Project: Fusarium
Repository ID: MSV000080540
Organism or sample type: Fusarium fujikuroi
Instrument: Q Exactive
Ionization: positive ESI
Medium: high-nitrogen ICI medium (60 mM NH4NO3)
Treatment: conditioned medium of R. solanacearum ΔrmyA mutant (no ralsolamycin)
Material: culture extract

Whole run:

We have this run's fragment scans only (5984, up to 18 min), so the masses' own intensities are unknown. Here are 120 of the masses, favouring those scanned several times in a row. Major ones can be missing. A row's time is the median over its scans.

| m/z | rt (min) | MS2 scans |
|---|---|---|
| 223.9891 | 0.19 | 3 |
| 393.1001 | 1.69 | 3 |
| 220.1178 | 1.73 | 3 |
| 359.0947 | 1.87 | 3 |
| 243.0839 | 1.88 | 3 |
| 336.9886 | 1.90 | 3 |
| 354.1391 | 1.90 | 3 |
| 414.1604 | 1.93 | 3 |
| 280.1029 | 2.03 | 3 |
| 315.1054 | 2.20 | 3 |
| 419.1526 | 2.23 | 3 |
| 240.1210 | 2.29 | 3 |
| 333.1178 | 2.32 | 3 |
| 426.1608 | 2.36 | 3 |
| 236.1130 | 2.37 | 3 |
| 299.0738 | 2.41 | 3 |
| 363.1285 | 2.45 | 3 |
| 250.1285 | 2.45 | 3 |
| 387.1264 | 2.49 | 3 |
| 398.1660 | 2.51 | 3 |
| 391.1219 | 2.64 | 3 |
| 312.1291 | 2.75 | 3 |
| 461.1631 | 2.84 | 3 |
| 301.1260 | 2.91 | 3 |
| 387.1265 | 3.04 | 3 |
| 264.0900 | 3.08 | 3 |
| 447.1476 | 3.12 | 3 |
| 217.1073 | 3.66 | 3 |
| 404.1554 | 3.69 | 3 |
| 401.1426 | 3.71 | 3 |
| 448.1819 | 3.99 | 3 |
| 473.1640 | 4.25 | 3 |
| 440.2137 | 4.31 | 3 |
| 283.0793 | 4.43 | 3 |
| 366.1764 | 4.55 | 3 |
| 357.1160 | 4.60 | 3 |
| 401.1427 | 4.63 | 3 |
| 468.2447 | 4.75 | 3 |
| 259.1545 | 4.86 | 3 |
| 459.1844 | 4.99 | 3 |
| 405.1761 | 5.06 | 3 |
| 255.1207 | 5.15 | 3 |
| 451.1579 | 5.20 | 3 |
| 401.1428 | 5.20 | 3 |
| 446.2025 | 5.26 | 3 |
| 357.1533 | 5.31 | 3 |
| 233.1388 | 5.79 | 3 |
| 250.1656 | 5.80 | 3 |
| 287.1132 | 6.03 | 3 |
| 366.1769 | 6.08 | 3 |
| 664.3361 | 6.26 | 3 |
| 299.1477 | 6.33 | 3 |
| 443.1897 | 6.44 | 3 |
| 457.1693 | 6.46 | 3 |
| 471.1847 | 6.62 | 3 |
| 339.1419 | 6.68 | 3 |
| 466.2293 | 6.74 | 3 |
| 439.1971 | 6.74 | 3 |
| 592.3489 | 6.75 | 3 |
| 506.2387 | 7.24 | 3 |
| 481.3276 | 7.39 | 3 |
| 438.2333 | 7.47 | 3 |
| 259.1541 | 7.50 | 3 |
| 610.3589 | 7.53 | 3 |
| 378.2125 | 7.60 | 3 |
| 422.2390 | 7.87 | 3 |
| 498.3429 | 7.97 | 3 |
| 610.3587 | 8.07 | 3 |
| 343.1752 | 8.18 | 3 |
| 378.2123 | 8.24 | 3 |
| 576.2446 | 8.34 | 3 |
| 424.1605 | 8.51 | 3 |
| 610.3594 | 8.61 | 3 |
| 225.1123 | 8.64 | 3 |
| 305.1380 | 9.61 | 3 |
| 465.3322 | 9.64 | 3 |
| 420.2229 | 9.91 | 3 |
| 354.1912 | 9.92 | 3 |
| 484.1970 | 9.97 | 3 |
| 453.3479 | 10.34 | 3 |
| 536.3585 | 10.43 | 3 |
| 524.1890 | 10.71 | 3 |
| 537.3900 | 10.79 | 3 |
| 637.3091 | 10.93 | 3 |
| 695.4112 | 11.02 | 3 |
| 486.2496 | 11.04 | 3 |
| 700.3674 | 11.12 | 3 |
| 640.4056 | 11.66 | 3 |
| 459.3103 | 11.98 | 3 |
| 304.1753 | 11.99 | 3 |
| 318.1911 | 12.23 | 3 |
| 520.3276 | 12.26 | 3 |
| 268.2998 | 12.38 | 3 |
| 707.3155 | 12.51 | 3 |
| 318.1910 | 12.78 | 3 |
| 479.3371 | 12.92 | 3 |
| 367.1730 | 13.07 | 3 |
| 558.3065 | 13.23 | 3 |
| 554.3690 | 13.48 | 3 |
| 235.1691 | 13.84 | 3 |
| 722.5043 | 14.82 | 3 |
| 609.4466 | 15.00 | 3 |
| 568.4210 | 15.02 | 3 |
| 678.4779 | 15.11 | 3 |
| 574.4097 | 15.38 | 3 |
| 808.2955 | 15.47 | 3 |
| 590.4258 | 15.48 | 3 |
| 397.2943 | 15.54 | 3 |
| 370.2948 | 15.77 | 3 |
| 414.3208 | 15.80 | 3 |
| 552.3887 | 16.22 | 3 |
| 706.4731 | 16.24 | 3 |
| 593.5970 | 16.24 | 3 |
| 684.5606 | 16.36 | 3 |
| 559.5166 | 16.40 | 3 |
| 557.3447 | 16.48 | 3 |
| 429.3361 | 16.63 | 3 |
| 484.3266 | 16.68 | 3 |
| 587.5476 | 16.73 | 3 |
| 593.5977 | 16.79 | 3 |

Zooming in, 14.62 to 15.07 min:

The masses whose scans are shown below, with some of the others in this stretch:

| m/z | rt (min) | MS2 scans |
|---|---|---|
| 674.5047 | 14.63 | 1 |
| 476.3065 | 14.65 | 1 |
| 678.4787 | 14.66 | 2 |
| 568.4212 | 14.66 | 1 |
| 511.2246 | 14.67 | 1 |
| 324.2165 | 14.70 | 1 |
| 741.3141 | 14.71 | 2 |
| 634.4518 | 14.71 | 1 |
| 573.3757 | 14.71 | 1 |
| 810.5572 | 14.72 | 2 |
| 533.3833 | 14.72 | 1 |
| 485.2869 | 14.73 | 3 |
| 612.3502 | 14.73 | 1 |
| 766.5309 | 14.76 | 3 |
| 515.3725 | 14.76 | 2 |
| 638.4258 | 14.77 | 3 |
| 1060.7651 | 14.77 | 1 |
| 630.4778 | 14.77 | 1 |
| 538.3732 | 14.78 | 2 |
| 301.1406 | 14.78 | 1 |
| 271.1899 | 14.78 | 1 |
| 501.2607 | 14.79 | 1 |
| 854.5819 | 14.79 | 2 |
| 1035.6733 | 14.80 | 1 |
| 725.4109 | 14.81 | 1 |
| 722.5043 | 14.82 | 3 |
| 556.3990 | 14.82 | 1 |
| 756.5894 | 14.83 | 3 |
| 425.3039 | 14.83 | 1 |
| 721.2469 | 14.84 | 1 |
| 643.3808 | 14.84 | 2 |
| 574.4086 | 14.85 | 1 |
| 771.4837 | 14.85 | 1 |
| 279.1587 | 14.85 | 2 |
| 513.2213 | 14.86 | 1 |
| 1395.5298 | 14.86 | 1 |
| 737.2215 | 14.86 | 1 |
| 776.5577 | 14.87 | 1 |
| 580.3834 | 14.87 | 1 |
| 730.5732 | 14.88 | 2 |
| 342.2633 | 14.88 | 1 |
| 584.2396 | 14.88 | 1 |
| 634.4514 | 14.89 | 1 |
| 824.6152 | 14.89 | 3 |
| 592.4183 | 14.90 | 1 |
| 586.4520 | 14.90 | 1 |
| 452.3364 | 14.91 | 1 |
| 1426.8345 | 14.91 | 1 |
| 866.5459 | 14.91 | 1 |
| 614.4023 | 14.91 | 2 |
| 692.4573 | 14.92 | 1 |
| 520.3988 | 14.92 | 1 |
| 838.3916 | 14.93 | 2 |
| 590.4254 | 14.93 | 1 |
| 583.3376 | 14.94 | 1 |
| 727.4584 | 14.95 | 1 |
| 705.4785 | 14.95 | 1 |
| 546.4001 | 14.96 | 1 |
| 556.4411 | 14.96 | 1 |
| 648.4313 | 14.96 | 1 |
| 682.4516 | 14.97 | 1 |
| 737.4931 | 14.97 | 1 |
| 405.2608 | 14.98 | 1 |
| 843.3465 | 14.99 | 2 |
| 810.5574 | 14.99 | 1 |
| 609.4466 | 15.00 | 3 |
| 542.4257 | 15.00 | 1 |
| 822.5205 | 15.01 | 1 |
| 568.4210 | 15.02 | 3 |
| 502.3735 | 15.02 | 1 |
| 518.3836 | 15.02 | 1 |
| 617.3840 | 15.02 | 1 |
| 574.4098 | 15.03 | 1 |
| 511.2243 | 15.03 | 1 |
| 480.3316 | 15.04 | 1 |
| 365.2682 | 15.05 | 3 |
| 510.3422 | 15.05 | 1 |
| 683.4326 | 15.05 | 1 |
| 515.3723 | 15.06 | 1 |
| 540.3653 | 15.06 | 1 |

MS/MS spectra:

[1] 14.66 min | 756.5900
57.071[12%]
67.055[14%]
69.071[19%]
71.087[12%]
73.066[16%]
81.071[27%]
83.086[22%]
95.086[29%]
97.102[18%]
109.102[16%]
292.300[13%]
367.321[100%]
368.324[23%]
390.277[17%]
C43H83NO7P+; most likely C43H82NO7P as [M+H]+. No structure assigned. Class: Glycerophospholipids.
Peak formulas, by exact mass:
  57.071: C4H9+
  67.055: C5H7+
  69.071: C5H9+
  71.087: C5H11+
  73.066: C4H9O+
  81.071: C6H9+
  83.086: C6H11+
  95.086: C7H11+
  97.102: C7H13+
  109.102: C8H13+
  292.300: C20H38N+
  367.321: C23H43O3+
  390.277: C20H41NO4P+

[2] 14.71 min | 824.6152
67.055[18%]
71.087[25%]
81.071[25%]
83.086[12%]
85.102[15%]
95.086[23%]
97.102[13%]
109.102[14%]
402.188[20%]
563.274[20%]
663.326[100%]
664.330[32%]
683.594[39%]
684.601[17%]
PE 42:4, C47H86NO8P, [M+H]+; phosphatidylethanolamine by its class-specific fragments.
Peak formulas, by exact mass:
  67.055: C5H7+
  71.087: C5H11+
  81.071: C6H9+
  83.086: C6H11+
  85.102: C6H13+
  95.086: C7H11+
  97.102: C7H13+
  109.102: C8H13+

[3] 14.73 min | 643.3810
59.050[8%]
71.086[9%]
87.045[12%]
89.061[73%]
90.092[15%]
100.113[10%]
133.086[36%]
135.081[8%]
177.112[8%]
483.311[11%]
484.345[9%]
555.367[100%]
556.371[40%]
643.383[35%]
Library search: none. No confident formula. By mass alone: 135.081 C9H11O+, 100.113 C6H14N+, 90.092 C4H12NO+, 89.061 C4H9O2+, 87.045 C4H7O2+, 71.086 C5H11+, 59.050 C3H7O+. Possible markers: 89.061 (polyethylene glycol unit).

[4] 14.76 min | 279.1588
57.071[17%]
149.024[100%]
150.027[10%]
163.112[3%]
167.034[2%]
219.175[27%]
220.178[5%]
[M+H]+ of C16H22O4; a weak lead is Dibutyl phthalate, CCCCOC(=O)c1ccccc1C(=O)OCCCC or something close to it. Class: Benzene and substituted derivatives.
Peak formulas, by exact mass:
  57.071: C4H9+
  149.024: C8H5O3+

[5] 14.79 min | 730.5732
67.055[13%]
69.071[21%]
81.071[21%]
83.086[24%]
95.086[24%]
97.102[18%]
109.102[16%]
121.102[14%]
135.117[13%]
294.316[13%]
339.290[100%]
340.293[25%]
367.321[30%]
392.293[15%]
Composition C41H81NO7P+; not identified further. Class: Glycerophospholipids.
Peak formulas, by exact mass:
  67.055: C5H7+
  69.071: C5H9+
  81.071: C6H9+
  83.086: C6H11+
  95.086: C7H11+
  97.102: C7H13+
  109.102: C8H13+
  121.102: C9H13+
  135.117: C10H15+
  294.316: C20H40N+
  339.290: C21H39O3+
  367.321: C23H43O3+
  392.293: C20H43NO4P+

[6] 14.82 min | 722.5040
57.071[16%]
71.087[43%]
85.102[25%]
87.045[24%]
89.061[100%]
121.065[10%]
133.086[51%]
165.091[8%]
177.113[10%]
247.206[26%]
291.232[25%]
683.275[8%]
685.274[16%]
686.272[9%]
[M+NH4]+ of C37H68O12; a weak lead is CCCCCCCCCc1ccc(OCCOCCOCCOCCOCCOCCOCCOCCOCCOCCOCCO)cc1 or something close to it. Class: Phenol ethers.
Peak formulas, by exact mass:
  57.071: C4H9+
  71.087: C5H11+
  85.102: C6H13+
  87.045: C4H7O2+
  89.061: C4H9O2+
  121.065: C8H9O+
  133.086: C6H13O3+
  165.091: C10H13O2+
  177.113: C8H17O4+
  247.206: C17H27O+
  291.232: C19H31O2+
Structure candidates for C37H68O12 [M+NH4]+, most likely first:
  CCCCCCCCCc1ccc(OCCOCCOCCOCCOCCOCCOCCOCCOCCOCCOCCO)cc1 37%
  CCCCCCC(C)(C)c1ccc(OCCOCCOCCOCCOCCOCCOCCOCCOCCOCCOCCO)cc1 11%
  CCC(C)CCC(CC)c1ccc(OCCOCCOCCOCCOCCOCCOCCOCCOCCOCCOCCO)cc1 6%
  something else 46%

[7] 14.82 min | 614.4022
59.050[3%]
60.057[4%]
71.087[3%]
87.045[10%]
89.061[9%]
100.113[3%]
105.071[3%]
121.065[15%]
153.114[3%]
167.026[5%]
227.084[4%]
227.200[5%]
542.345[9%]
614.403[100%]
Ion formula probably C34H57NNaO7+. This ion alone may not settle the call.
Peak formulas, by exact mass:
  59.050: C3H7O+
  71.087: C5H11+
  87.045: C4H7O2+
  100.113: C6H14N+
  105.071: C8H9+
  121.065: C8H9O+
  227.200: C14H27O2+
  542.345: C30H49NNaO6+ (loss of C4H8O)
  614.403: C34H57NNaO7+ (precursor)

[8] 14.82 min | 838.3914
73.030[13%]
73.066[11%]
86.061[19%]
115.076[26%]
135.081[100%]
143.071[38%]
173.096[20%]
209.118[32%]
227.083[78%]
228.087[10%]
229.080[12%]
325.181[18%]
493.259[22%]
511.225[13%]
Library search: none. No confident formula. By mass alone: 86.061 C4H8NO+, 73.066 C4H9O+, 73.030 C3H5O2+.

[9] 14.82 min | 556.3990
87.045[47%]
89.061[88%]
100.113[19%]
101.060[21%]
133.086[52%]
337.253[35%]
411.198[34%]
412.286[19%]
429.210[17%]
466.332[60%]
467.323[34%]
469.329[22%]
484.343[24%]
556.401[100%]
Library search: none. No confident formula. By mass alone: 101.060 C5H9O2+, 100.113 C6H14N+, 89.061 C4H9O2+, 87.045 C4H7O2+. Possible markers: 89.061 (polyethylene glycol unit).

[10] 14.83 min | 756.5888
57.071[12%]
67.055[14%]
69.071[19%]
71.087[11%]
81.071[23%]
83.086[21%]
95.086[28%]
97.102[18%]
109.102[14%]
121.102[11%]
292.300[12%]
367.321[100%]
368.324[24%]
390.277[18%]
C43H83NO7P+; most likely C43H82NO7P as [M+H]+. No structure assigned. Class: Glycerophospholipids.
Peak formulas, by exact mass:
  57.071: C4H9+
  67.055: C5H7+
  69.071: C5H9+
  71.087: C5H11+
  81.071: C6H9+
  83.086: C6H11+
  95.086: C7H11+
  97.102: C7H13+
  109.102: C8H13+
  121.102: C9H13+
  292.300: C20H38N+
  367.321: C23H43O3+
  390.277: C20H41NO4P+

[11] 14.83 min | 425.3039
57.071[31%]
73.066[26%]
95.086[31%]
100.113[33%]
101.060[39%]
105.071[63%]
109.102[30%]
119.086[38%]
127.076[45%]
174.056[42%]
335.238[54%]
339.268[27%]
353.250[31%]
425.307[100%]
Ion formula probably C28H41O3+. This ion alone may not settle the call.
Peak formulas, by exact mass:
  57.071: C4H9+
  73.066: C4H9O+
  95.086: C7H11+
  101.060: C5H9O2+
  105.071: C8H9+
  109.102: C8H13+
  119.086: C9H11+
  127.076: C7H11O2+
  335.238: C24H31O+ (loss of C4H10O2)
  339.268: C24H35O+ (loss of C4H6O2)
  353.250: C24H33O2+ (loss of C4H8O)
  425.307: C28H41O3+ (precursor)

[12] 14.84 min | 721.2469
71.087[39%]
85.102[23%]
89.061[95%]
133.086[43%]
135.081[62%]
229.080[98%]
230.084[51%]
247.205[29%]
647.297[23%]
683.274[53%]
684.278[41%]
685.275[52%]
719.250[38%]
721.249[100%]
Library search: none. No confident formula. Losses from the precursor: HCl to 685.275. By mass alone: 89.061 C4H9O2+, 85.102 C6H13+, 71.087 C5H11+. Possible markers: 89.061 (polyethylene glycol unit).

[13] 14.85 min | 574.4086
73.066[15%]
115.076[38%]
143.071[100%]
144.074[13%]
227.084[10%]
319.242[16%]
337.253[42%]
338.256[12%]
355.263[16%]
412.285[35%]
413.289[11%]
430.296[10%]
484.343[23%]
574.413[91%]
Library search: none. No confident formula. By mass alone: 73.066 C4H9O+.

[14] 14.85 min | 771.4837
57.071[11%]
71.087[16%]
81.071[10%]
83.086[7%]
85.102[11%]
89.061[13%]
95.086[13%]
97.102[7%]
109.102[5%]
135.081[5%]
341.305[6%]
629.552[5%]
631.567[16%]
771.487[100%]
[M+Na]+ of C39H72O13; a weak lead is CCCCCCCCCc1ccc(OCCOCCOCCOCCOCCOCCOCCOCCOCCOCCOCCOCCO)cc1 or something close to it. This ion alone may not settle the call.
Peak formulas, by exact mass:
  57.071: C4H9+
  71.087: C5H11+
  81.071: C6H9+
  83.086: C6H11+
  85.102: C6H13+
  89.061: C4H9O2+
  95.086: C7H11+
  97.102: C7H13+
  109.102: C8H13+
  135.081: C9H11O+
  341.305: C21H41O3+
  771.487: C39H72NaO13+ (precursor)

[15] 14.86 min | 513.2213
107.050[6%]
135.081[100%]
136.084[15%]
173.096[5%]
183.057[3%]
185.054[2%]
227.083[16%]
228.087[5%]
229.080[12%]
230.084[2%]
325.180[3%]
Ion formula probably C30H36ClO5+. What was isolated is the M+2 isotope of that ion.

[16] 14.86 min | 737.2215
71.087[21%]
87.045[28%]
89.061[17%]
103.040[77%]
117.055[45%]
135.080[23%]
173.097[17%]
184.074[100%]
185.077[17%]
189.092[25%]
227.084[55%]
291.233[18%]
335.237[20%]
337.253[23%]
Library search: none. No confident formula. By mass alone: 117.055 C5H9O3+, 103.040 C4H7O3+, 89.061 C4H9O2+, 87.045 C4H7O2+, 71.087 C5H11+. Possible markers: 89.061 (polyethylene glycol unit).

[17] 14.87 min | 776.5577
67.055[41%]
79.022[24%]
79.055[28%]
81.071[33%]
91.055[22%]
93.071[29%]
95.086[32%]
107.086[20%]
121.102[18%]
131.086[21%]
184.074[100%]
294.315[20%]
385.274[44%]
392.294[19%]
Composition C45H79NO7P+; not identified further. Class: Glycerophospholipids.
Peak formulas, by exact mass:
  67.055: C5H7+
  79.055: C6H7+
  81.071: C6H9+
  91.055: C7H7+
  93.071: C7H9+
  95.086: C7H11+
  107.086: C8H11+
  121.102: C9H13+
  131.086: C10H11+
  184.074: C5H15NO4P+
  294.315: C20H40N+

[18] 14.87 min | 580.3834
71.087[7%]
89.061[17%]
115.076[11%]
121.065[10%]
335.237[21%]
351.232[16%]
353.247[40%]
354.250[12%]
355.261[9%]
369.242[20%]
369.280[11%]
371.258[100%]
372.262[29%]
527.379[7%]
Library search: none. No confident formula. By mass alone: 89.061 C4H9O2+, 71.087 C5H11+. Possible markers: 89.061 (polyethylene glycol unit).

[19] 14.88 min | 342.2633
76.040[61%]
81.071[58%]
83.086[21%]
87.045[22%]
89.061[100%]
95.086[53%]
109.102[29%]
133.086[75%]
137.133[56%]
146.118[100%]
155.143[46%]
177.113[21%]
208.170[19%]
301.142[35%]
Composition C19H36NO4+; not identified further. Class: Carboxylic acids and derivatives.
Peak formulas, by exact mass:
  76.040: C2H6NO2+
  81.071: C6H9+
  83.086: C6H11+
  87.045: C4H7O2+
  95.086: C7H11+
  109.102: C8H13+
  137.133: C10H17+
  146.118: C7H16NO2+
  155.143: C10H19O+
  208.170: C13H22NO+

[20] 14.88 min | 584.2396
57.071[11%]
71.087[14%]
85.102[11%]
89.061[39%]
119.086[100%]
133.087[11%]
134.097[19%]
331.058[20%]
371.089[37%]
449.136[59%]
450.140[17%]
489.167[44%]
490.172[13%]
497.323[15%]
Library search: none. Tentative formulas, best first: C33H34N3O7+, score 0.25. By mass alone: 134.097 C9H12N+, 119.086 C9H11+, 89.061 C4H9O2+, 85.102 C6H13+, 71.087 C5H11+, 57.071 C4H9+. Possible markers: 89.061 (polyethylene glycol unit).

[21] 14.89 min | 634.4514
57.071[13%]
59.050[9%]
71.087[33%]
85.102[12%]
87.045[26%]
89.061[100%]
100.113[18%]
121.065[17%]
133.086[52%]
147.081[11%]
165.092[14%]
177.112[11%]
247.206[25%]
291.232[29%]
Composition C33H64NO10+; not identified further.
Peak formulas, by exact mass:
  57.071: C4H9+
  59.050: C3H7O+
  71.087: C5H11+
  85.102: C6H13+
  87.045: C4H7O2+
  89.061: C4H9O2+
  121.065: C8H9O+
  133.086: C6H13O3+
  147.081: C10H11O+
  165.092: C10H13O2+
  177.112: C8H17O4+
  247.206: C17H27O+
  291.232: C19H31O2+

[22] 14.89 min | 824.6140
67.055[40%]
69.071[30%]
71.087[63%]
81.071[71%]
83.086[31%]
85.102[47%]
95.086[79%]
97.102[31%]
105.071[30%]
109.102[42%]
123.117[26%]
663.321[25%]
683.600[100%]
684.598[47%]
Composition C47H87NO8P+; not identified further. Class: Glycerophospholipids.
Peak formulas, by exact mass:
  67.055: C5H7+
  69.071: C5H9+
  71.087: C5H11+
  81.071: C6H9+
  83.086: C6H11+
  85.102: C6H13+
  95.086: C7H11+
  97.102: C7H13+
  105.071: C8H9+
  109.102: C8H13+
  123.117: C9H15+
  683.600: C45H79O4+
  684.598: C44H78NO4+

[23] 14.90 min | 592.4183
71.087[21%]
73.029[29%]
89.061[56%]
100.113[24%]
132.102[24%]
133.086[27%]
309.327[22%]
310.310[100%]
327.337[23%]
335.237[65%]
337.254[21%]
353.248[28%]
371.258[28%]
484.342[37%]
Ion formula probably C34H58NO7+.
Peak formulas, by exact mass:
  71.087: C5H11+
  73.029: C3H5O2+
  100.113: C6H14N+
  132.102: C6H14NO2+
  310.310: C20H40NO+
  371.258: C24H35O3+
  484.342: C27H48O7+•

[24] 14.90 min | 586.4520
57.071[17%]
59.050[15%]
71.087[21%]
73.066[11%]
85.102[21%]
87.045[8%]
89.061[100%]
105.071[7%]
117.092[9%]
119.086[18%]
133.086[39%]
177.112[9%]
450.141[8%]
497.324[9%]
[M+NH4]+ of C29H60O10; a weak lead is CCCCCCCCCCCOCCOCCOCCOCCOCCOCCOCCOCCOCCO or something close to it. Class: Organooxygen compounds.
Peak formulas, by exact mass:
  57.071: C4H9+
  59.050: C3H7O+
  71.087: C5H11+
  73.066: C4H9O+
  85.102: C6H13+
  87.045: C4H7O2+
  89.061: C4H9O2+
  105.071: C8H9+
  117.092: C6H13O2+
  119.086: C9H11+
  133.086: C6H13O3+
  177.112: C8H17O4+
Structure candidates for C29H60O10 [M+NH4]+, most likely first:
  CCCCCCCCCCCOCCOCCOCCOCCOCCOCCOCCOCCOCCO 26%
  something else 74%

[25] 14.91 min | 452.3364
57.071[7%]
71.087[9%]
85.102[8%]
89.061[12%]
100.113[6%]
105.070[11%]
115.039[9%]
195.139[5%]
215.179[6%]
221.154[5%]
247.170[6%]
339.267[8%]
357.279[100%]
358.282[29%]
Composition C26H46NO5+; not identified further. Class: Steroids and steroid derivatives.
Peak formulas, by exact mass:
  57.071: C4H9+
  71.087: C5H11+
  85.102: C6H13+
  105.070: C8H9+
  115.039: C5H7O3+
  195.139: C12H19O2+
  215.179: C16H23+
  221.154: C14H21O2+
  247.170: C16H23O2+
  357.279: C24H37O2+

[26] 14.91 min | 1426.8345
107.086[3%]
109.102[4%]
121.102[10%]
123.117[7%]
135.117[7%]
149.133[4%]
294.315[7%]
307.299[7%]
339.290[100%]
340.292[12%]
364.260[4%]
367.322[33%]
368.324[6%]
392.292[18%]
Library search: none. No confident formula. By mass alone: 135.117 C10H15+, 123.117 C9H15+, 121.102 C9H13+.

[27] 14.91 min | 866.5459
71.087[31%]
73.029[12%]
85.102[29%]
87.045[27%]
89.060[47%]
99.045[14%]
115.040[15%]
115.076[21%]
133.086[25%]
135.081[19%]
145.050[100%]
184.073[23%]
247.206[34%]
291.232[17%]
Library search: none. No confident formula. By mass alone: 115.040 C5H7O3+, 89.060 C4H9O2+, 87.045 C4H7O2+, 85.102 C6H13+, 73.029 C3H5O2+, 71.087 C5H11+. Possible markers: 89.060 (polyethylene glycol unit).

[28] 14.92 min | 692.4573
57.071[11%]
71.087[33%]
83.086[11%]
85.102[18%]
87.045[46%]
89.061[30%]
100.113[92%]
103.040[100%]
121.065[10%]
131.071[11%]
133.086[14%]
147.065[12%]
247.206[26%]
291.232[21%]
Composition C35H66NO12+; not identified further.
Peak formulas, by exact mass:
  57.071: C4H9+
  71.087: C5H11+
  83.086: C6H11+
  85.102: C6H13+
  87.045: C4H7O2+
  89.061: C4H9O2+
  103.040: C4H7O3+
  121.065: C8H9O+
  131.071: C6H11O3+
  133.086: C6H13O3+
  147.065: C6H11O4+
  247.206: C17H27O+
  291.232: C19H31O2+

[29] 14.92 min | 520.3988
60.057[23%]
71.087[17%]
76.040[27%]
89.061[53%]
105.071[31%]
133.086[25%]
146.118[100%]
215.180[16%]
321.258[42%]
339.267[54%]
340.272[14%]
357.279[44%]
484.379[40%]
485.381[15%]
C31H54NO5+; most likely C31H53NO5 as [M+H]+. No structure assigned. Class: Steroids and steroid derivatives.
Peak formulas, by exact mass:
  71.087: C5H11+
  76.040: C2H6NO2+
  105.071: C8H9+
  146.118: C7H16NO2+
  215.180: C16H23+
  357.279: C24H37O2+
  484.379: C31H50NO3+ (loss of 2 H2O)

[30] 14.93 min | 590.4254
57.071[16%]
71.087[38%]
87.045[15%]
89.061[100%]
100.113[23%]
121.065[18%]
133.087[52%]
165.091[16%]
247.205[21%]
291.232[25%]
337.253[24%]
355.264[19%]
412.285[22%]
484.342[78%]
Composition C31H60NO9+; not identified further. Class: Phenol ethers.
Peak formulas, by exact mass:
  57.071: C4H9+
  71.087: C5H11+
  87.045: C4H7O2+
  121.065: C8H9O+
  165.091: C10H13O2+
  247.205: C17H27O+
  291.232: C19H31O2+
  412.285: C23H40O6+•
  484.342: C27H48O7+•

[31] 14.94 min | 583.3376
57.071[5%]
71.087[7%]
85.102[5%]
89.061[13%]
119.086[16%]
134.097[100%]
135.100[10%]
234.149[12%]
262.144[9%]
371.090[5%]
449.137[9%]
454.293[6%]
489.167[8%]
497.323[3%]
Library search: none. No confident formula. By mass alone: 134.097 C9H12N+, 119.086 C9H11+, 89.061 C4H9O2+, 71.087 C5H11+.

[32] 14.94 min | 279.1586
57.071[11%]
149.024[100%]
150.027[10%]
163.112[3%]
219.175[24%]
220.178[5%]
[M+H]+ of C16H22O4; a weak lead is Dibutyl phthalate, CCCCOC(=O)c1ccccc1C(=O)OCCCC or something close to it. Class: Benzene and substituted derivatives.
Peak formulas, by exact mass:
  57.071: C4H9+
  149.024: C8H5O3+

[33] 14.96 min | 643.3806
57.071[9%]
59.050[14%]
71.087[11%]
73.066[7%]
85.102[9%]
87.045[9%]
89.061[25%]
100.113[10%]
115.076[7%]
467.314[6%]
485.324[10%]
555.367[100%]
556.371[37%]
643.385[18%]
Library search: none. No confident formula. By mass alone: 100.113 C6H14N+, 89.061 C4H9O2+, 87.045 C4H7O2+, 85.102 C6H13+, 73.066 C4H9O+, 71.087 C5H11+, 59.050 C3H7O+, 57.071 C4H9+. Possible markers: 89.061 (polyethylene glycol unit).

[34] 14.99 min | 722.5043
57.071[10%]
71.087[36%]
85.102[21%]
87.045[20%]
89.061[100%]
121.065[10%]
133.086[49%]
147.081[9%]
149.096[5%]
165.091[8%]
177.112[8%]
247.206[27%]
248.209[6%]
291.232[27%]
[M+NH4]+ of C37H68O12; a weak lead is CCCCCCCCCc1ccc(OCCOCCOCCOCCOCCOCCOCCOCCOCCOCCOCCO)cc1 or something close to it. Class: Phenol ethers.
Peak formulas, by exact mass:
  57.071: C4H9+
  71.087: C5H11+
  85.102: C6H13+
  87.045: C4H7O2+
  89.061: C4H9O2+
  121.065: C8H9O+
  133.086: C6H13O3+
  147.081: C10H11O+
  149.096: C10H13O+
  165.091: C10H13O2+
  177.112: C8H17O4+
  247.206: C17H27O+
  291.232: C19H31O2+
Structure candidates for C37H68O12 [M+NH4]+, most likely first:
  CCCCCCCCCc1ccc(OCCOCCOCCOCCOCCOCCOCCOCCOCCOCCOCCO)cc1 37%
  CCCCCCC(C)(C)c1ccc(OCCOCCOCCOCCOCCOCCOCCOCCOCCOCCOCCO)cc1 11%
  CCC(C)CCC(CC)c1ccc(OCCOCCOCCOCCOCCOCCOCCOCCOCCOCCOCCO)cc1 6%
  something else 46%

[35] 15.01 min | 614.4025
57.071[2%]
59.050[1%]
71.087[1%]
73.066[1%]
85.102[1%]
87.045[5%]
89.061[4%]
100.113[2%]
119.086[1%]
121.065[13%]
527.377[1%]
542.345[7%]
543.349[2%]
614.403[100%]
C34H57NNaO7+; most likely C34H57NO7 as [M+Na]+. No structure assigned. This ion alone may not settle the call.
Peak formulas, by exact mass:
  57.071: C4H9+
  59.050: C3H7O+
  71.087: C5H11+
  73.066: C4H9O+
  85.102: C6H13+
  87.045: C4H7O2+
  100.113: C6H14N+
  119.086: C9H11+
  121.065: C8H9O+
  527.377: C33H51O5+
  542.345: C30H49NNaO6+ (loss of C4H8O)
  614.403: C34H57NNaO7+ (precursor)

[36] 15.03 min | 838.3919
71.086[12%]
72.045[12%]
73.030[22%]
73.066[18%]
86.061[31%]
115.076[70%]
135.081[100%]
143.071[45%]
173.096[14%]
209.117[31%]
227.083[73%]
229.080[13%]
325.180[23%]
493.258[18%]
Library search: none. No confident formula. By mass alone: 86.061 C4H8NO+, 73.066 C4H9O+, 73.030 C3H5O2+, 72.045 C3H6NO+, 71.086 C5H11+.

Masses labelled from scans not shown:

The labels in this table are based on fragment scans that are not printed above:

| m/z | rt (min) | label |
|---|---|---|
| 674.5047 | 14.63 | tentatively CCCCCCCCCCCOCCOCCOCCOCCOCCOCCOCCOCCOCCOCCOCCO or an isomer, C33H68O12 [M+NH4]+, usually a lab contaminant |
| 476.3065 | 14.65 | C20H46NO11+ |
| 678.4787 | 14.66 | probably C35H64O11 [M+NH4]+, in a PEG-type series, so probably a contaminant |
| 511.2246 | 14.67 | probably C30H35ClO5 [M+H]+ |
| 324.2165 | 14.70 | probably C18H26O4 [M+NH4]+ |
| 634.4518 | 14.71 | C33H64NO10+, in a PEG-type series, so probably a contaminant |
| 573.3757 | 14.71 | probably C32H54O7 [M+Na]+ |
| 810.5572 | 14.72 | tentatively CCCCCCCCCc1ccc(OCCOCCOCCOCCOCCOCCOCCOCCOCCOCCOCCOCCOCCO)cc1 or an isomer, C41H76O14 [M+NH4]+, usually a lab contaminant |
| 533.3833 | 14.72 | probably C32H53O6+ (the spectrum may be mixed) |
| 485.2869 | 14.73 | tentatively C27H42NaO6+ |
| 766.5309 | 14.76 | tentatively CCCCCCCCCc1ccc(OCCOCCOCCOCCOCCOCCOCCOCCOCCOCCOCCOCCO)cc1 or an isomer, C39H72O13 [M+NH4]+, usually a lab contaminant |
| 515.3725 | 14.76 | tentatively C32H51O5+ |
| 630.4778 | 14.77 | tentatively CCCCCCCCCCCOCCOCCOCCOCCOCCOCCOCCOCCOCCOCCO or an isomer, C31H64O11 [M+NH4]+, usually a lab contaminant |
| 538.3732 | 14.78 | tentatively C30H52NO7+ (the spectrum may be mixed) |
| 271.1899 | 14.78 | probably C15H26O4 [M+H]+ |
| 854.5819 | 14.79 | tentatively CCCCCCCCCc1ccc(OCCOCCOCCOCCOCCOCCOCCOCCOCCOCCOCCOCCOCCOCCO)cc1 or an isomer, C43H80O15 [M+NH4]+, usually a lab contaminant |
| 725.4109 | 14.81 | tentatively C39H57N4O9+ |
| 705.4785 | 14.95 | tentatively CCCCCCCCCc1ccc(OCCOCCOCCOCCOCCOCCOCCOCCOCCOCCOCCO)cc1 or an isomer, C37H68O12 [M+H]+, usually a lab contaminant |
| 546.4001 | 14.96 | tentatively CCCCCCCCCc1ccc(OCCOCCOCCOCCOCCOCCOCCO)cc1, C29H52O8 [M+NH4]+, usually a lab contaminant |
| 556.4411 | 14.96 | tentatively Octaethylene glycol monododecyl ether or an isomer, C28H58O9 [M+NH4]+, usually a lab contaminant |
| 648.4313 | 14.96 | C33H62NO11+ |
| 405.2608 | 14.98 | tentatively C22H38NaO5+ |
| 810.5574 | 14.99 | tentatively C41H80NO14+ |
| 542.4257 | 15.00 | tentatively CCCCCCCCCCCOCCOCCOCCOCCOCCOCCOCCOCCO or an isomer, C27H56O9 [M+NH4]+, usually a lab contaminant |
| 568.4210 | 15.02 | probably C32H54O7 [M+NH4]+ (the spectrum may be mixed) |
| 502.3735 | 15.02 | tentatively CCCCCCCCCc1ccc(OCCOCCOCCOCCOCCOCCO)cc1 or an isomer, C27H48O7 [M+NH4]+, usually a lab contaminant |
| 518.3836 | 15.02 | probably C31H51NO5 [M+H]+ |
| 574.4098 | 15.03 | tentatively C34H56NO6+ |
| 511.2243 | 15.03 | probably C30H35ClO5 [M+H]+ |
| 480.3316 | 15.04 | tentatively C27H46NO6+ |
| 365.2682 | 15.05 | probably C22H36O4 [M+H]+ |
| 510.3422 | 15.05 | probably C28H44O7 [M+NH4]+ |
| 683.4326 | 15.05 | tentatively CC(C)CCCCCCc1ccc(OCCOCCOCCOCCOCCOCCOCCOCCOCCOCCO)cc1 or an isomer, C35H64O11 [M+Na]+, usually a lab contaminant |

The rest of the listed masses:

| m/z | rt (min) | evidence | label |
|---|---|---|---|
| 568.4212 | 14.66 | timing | probably [M+NH4]+ of the molecule that gives 573.3757 (C32H54O7) |
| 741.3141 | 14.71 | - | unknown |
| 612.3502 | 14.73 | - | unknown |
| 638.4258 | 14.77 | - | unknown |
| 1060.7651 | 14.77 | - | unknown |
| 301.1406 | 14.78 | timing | probably [M+Na]+ of the molecule that gives 279.1587 (tentatively Dibutyl phthalate or an isomer), usually a lab contaminant |
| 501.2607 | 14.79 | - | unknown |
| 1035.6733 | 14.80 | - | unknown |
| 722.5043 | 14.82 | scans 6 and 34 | tentatively CCCCCCCCCc1ccc(OCCOCCOCCOCCOCCOCCOCCOCCOCCOCCOCCO)cc1 or an isomer, C37H68O12 [M+NH4]+, usually a lab contaminant |
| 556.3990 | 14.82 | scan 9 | unknown |
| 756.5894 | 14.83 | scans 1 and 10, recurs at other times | probably C43H82NO7P [M+H]+ (perhaps background, or a peak's tail) |
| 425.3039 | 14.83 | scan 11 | tentatively C28H41O3+ |
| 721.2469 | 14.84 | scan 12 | unknown |
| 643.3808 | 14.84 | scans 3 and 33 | unknown |
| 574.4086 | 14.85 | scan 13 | unknown |
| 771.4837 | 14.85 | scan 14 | tentatively CCCCCCCCCc1ccc(OCCOCCOCCOCCOCCOCCOCCOCCOCCOCCOCCOCCO)cc1 or an isomer, C39H72O13 [M+Na]+, usually a lab contaminant |
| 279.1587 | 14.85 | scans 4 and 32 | tentatively Dibutyl phthalate or an isomer, C16H22O4 [M+H]+, usually a lab contaminant |
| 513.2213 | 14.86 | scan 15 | perhaps an isotope peak of C30H36ClO5+ |
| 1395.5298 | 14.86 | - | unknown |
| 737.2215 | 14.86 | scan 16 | unknown |
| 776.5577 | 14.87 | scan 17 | C45H79NO7P+ |
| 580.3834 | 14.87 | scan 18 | unknown |
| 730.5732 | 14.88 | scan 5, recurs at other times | C41H81NO7P+ (perhaps background, or a peak's tail) |
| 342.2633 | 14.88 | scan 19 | C19H36NO4+ |
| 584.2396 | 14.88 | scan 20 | unknown |
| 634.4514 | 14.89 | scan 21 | C33H64NO10+ |
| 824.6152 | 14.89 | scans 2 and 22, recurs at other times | PE 42:4, C47H86NO8P [M+H]+ (perhaps background, or a peak's tail) |
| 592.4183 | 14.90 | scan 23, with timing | probably [M+H]+ of the molecule that gives 614.4023 (C34H57NO7) |
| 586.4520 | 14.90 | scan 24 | tentatively CCCCCCCCCCCOCCOCCOCCOCCOCCOCCOCCOCCOCCO or an isomer, C29H60O10 [M+NH4]+, usually a lab contaminant |
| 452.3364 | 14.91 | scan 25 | C26H46NO5+ |
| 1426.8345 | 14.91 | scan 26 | unknown |
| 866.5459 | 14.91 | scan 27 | unknown |
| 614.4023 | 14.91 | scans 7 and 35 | probably C34H57NO7 [M+Na]+ |
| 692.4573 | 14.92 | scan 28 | C35H66NO12+ |
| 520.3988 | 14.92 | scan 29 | probably C31H53NO5 [M+H]+ |
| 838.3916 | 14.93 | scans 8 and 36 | unknown |
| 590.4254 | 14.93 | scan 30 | C31H60NO9+ |
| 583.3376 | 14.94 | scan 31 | unknown |
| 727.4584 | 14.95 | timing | probably [M+Na]+ of the molecule that gives 705.4785 (C37H68O12), usually a lab contaminant |
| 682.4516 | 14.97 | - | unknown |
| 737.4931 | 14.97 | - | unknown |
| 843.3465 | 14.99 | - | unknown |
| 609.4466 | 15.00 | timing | probably [M+NH4]+ of the molecule that gives 614.4023 (C34H57NO7) |
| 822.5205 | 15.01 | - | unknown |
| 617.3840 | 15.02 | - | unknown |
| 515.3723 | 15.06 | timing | probably [M+H-2H2O]+ of the molecule that gives 568.4210 (C32H54O7) |
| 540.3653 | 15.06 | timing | probably [M+Na]+ of the molecule that gives 518.3836 (C31H51NO5) |

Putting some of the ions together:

- At 14.71 min, 2 masses probably come from one molecule, C32H54O7: 573.3757 [M+Na]+ and 568.4212 [M+NH4]+.
- At 14.85 min, 2 masses probably come from one molecule, tentatively Dibutyl phthalate or an isomer (C16H22O4), usually a lab contaminant: 279.1587 [M+H]+ and 301.1406 [M+Na]+.
- At 14.91 min, 3 masses probably come from one molecule, C34H57NO7: 614.4023 [M+Na]+, 592.4183 [M+H]+ and 609.4466 [M+NH4]+.
- At 14.95 min, 2 masses probably come from one molecule, tentatively CCCCCCCCCc1ccc(OCCOCCOCCOCCOCCOCCOCCOCCOCCOCCOCCO)cc1 or an isomer (C37H68O12), usually a lab contaminant: 705.4785 [M+H]+ and 727.4584 [M+Na]+.
- At 15.02 min, 2 masses probably come from one molecule, C32H54O7: 568.4210 [M+NH4]+ and 515.3723 [M+H-2H2O]+.
- At 15.02 min, 2 masses probably come from one molecule, C31H51NO5: 518.3836 [M+H]+ and 540.3653 [M+Na]+.